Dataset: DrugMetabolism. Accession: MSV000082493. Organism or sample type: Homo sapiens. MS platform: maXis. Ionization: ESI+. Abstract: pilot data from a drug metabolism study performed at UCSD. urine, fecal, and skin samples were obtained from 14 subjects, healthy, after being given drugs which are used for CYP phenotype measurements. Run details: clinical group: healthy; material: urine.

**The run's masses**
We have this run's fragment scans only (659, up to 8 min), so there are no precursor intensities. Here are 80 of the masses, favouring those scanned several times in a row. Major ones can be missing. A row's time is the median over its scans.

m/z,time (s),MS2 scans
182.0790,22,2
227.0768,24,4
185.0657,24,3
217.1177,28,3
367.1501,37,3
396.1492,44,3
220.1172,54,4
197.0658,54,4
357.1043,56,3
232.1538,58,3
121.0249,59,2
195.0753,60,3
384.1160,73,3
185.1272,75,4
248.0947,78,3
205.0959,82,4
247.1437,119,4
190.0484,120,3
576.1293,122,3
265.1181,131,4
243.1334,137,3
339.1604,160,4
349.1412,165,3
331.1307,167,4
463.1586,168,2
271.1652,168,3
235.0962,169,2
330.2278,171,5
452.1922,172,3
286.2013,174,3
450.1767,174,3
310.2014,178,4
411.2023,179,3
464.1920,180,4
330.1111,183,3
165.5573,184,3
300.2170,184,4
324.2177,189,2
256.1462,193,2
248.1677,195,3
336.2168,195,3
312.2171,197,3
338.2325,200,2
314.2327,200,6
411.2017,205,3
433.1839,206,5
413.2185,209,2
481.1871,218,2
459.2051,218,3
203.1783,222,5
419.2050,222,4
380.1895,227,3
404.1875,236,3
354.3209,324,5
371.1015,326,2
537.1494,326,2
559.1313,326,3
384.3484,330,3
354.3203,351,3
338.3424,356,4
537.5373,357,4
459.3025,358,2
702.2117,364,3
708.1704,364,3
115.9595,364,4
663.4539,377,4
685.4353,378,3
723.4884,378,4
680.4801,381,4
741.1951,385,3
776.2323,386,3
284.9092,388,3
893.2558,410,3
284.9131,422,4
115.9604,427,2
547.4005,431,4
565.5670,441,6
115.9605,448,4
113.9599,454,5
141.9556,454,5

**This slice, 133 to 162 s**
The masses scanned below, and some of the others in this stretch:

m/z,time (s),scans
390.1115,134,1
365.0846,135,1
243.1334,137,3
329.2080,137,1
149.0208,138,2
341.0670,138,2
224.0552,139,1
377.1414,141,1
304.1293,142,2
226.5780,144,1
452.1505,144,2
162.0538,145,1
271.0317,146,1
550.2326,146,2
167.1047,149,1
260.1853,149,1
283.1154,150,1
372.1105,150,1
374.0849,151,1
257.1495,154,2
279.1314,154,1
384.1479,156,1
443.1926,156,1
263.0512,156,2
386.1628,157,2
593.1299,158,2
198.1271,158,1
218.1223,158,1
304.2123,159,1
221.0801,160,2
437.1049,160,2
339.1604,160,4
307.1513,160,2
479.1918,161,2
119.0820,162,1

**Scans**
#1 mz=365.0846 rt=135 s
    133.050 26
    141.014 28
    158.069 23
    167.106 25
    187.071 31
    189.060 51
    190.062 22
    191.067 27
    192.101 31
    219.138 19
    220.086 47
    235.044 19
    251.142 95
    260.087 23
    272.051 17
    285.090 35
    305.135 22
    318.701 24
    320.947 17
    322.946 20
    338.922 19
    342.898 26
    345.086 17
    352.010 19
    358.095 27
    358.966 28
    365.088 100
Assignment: Best ion formula, uncertain: C15H18NaO9+. This ion alone may not settle the call.

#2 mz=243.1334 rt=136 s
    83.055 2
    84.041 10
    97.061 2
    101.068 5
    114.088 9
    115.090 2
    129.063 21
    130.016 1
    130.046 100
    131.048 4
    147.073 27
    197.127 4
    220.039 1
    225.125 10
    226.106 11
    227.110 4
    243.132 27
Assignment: Likely formula C11H18N2O4 ([M+H]+, ion C11H19N2O4+). Some main peaks are unassigned, so the spectrum may be mixed.

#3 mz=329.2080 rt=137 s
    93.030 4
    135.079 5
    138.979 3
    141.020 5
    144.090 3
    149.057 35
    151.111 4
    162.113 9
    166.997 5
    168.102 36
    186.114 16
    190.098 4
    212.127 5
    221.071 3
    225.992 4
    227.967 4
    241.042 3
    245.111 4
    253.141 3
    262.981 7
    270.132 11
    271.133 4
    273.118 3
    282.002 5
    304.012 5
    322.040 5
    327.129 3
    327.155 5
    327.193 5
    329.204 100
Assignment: Best ion formula, uncertain: C16H29N2O5+. A better scan would help confirm this.

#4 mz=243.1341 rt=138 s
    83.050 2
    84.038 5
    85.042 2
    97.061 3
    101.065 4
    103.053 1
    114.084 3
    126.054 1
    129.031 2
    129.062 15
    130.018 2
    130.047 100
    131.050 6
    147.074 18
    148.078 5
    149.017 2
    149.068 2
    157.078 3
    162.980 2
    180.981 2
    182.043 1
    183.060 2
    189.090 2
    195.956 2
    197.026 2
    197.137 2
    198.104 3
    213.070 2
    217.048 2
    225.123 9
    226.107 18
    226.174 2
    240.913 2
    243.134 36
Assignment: Likely formula C11H18N2O4 ([M+H]+, ion C11H19N2O4+). Some main peaks are unassigned, so the spectrum may be mixed.

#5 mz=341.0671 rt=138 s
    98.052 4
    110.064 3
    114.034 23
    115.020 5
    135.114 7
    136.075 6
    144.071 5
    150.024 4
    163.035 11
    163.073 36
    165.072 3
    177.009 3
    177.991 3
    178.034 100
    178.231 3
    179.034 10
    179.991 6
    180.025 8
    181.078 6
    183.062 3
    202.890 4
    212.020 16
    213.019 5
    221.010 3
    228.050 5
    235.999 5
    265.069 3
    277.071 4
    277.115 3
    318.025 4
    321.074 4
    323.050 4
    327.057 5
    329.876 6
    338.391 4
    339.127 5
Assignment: Likely Thujan-3-ol, CC(=O)NC(CSC(S)=NCCCC[S+](C)[O-])C(=O)O (C11H20N2O4S3, [M+H]+). A better scan would help confirm this.
Structure candidates for C11H20N2O4S3 [M+H]+, most likely first: Thujan-3-ol, CC(=O)NC(CSC(S)=NCCCC[S+](C)[O-])C(=O)O (0.73); other (0.27)
Peak assignments: 115.020: C5H7OS+; 136.075: C8H10NO+; 163.035: C5H11N2S2+; 163.073: C10H11O2+; 178.034: C6H12NOS2+; 181.078: C9H13N2S+; 213.019: C5H13N2OS3+; 228.050: C10H14NOS2+; 323.050: C11H19N2O3S3+

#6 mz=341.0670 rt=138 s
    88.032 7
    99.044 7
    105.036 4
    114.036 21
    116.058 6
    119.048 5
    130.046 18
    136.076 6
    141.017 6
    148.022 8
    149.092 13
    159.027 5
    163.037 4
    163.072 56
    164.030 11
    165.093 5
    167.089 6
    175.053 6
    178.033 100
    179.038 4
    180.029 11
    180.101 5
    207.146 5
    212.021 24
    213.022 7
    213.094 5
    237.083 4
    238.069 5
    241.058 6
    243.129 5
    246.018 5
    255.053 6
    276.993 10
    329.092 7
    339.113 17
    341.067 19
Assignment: Likely Thujan-3-ol, CC(=O)NC(CSC(S)=NCCCC[S+](C)[O-])C(=O)O (C11H20N2O4S3, [M+H]+). A better scan would help confirm this.
Structure candidates for C11H20N2O4S3 [M+H]+, most likely first: Thujan-3-ol, CC(=O)NC(CSC(S)=NCCCC[S+](C)[O-])C(=O)O (0.74); other (0.26)
Peak assignments: 99.044: C5H7O2+; 105.036: C4H9OS+; 114.036: C5H8NS+; 119.048: C8H7O+; 136.076: C8H10NO+; 141.017: C6H5O4+; 148.022: C8H6NS+; 149.092: C5H13N2O3+; 159.027: C10H7S+; 163.072: C5H11N2O4+; 165.093: C7H17O2S+; 167.089: C10H15S+; 175.053: C6H11N2O2S+; 178.033: C6H12NOS2+; 180.029: C8H6NO4+; 180.101: C10H14NO2+; 212.021: C6H14NOS3+; 255.053: C9H19O2S3+; 341.067: C11H21N2O4S3+ precursor

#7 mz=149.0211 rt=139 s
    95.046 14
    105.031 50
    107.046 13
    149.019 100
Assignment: Best ion formula, uncertain: C6H6NaO3+. A better scan would help confirm this.
Peak assignments: 105.031: C5H6NaO+; 149.019: C6H6NaO3+ precursor

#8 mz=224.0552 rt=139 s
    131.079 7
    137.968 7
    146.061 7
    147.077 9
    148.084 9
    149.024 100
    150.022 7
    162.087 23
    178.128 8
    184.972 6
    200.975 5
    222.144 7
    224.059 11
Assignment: Precursor loses C2H5NO2 to 149.024. Ranked ion formulas (unconfirmed): C10H10NO5+ 0.36. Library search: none.

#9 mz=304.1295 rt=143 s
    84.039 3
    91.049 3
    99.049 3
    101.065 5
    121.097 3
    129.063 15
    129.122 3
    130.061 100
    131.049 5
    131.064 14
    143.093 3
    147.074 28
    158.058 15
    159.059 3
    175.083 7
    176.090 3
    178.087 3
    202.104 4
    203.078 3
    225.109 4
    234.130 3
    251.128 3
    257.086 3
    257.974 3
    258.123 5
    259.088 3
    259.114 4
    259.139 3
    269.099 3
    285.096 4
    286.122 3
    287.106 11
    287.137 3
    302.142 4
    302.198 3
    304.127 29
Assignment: Tentatively indol-3-ylacetylglutamine, NC(=O)CCC(NC(=O)Cc1c[nH]c2ccccc12)C(=O)O (C15H17N3O4, [M+H]+).
Structure candidates for C15H17N3O4 [M+H]+, most likely first: indol-3-ylacetylglutamine, NC(=O)CCC(NC(=O)Cc1c[nH]c2ccccc12)C(=O)O (0.63); NC(=O)CCC(NC(=O)Cc1cc2ccccc2[nH]1)C(=O)O (0.05); other (0.32)
Peak assignments: 130.061: C4H8N3O2+; 131.049: C9H7O+; 158.058: C10H8NO+; 258.123: C14H16N3O2+; 304.127: C15H18N3O4+ precursor

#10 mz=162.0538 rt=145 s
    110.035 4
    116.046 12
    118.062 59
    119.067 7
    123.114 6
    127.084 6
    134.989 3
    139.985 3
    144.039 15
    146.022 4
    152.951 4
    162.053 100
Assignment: Composition C9H8NO2+; not identified further. A better scan would help confirm this.

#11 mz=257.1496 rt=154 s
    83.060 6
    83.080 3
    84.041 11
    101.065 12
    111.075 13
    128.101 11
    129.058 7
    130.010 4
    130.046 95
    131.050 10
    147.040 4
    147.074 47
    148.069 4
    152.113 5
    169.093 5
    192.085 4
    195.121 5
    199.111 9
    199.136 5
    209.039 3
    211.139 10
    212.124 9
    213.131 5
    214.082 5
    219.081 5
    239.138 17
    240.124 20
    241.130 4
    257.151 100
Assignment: Likely formula C12H20N2O4 ([M+H]+, ion C12H21N2O4+). Some main peaks are unassigned, so the spectrum may be mixed.

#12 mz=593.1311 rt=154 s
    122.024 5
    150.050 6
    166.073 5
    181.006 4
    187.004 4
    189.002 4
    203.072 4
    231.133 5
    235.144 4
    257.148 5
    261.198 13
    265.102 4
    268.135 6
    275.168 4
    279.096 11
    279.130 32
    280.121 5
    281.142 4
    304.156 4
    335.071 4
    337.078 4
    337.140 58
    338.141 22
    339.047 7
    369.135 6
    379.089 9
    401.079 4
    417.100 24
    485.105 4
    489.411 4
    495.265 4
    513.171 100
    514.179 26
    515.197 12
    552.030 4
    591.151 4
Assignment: Best ion formula, uncertain: C25H30NaO13S+. A better scan would help confirm this.
Peak assignments: 231.133: C13H20NaO2+; 257.148: C15H22NaO2+; 279.096: C16H16NaO3+; 513.171: C25H30NaO10+

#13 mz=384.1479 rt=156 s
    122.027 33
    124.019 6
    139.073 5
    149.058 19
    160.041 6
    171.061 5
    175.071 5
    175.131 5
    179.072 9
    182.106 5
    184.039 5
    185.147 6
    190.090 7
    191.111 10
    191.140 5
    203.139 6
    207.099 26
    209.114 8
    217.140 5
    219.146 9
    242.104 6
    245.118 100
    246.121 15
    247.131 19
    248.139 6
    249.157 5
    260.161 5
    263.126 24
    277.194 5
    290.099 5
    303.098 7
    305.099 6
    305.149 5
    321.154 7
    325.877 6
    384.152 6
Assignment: No formula scored well. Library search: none.

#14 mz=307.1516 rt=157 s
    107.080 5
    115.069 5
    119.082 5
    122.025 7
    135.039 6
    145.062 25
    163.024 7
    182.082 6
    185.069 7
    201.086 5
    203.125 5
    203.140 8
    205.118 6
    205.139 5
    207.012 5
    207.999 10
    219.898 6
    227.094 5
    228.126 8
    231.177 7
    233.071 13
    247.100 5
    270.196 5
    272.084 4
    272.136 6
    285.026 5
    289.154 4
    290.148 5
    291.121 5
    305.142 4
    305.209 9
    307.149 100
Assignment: Best ion formula, uncertain: C17H23O5+. A better scan would help confirm this.

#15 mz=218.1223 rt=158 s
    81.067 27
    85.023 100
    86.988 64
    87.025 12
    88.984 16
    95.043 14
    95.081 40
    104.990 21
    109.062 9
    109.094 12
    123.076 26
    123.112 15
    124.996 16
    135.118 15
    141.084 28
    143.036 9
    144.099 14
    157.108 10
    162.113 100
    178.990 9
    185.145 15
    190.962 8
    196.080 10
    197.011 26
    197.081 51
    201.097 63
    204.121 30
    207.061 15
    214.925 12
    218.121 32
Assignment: Best ion formula, uncertain: C10H20NO2S+. A better scan would help confirm this. Some main peaks are unassigned, so the spectrum may be mixed.

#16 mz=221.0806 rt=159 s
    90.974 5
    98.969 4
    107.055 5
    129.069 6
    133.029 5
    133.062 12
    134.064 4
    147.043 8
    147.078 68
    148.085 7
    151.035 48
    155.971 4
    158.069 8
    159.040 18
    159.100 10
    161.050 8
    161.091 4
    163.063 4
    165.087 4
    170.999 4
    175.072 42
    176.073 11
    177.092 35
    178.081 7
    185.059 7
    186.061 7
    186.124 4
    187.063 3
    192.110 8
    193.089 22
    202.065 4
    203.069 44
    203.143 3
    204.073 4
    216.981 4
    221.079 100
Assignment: Likely formula C12H12O4 ([M+H]+, ion C12H13O4+).

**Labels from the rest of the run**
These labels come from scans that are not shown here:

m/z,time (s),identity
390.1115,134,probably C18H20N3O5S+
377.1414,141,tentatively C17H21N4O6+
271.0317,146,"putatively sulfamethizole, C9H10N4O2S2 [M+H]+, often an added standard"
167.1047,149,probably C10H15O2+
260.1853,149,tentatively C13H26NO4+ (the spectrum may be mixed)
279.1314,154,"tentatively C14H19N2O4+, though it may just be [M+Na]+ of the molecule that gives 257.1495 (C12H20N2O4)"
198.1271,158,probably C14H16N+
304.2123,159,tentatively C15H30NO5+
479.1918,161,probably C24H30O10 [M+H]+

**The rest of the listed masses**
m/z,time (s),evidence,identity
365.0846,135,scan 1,tentatively C15H18NaO9+
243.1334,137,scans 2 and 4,probably C11H18N2O4 [M+H]+ (the spectrum may be mixed)
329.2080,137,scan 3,tentatively C16H29N2O5+
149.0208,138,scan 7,tentatively C6H6NaO3+
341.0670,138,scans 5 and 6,"likely Thujan-3-ol, C11H20N2O4S3 [M+H]+"
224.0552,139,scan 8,unknown
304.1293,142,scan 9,"tentatively indol-3-ylacetylglutamine, C15H17N3O4 [M+H]+"
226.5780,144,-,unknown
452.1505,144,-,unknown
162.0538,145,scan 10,probably C9H8NO2+
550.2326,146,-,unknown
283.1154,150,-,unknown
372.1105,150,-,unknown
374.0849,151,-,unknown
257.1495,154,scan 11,probably C12H20N2O4 [M+H]+ (the spectrum may be mixed)
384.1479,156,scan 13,unknown
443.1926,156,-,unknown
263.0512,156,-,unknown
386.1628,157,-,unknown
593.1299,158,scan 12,tentatively C25H30NaO13S+
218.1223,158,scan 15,tentatively C10H20NO2S+ (the spectrum may be mixed)
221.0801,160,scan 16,probably C12H12O4 [M+H]+
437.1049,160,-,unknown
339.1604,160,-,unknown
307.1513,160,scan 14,tentatively C17H23O5+
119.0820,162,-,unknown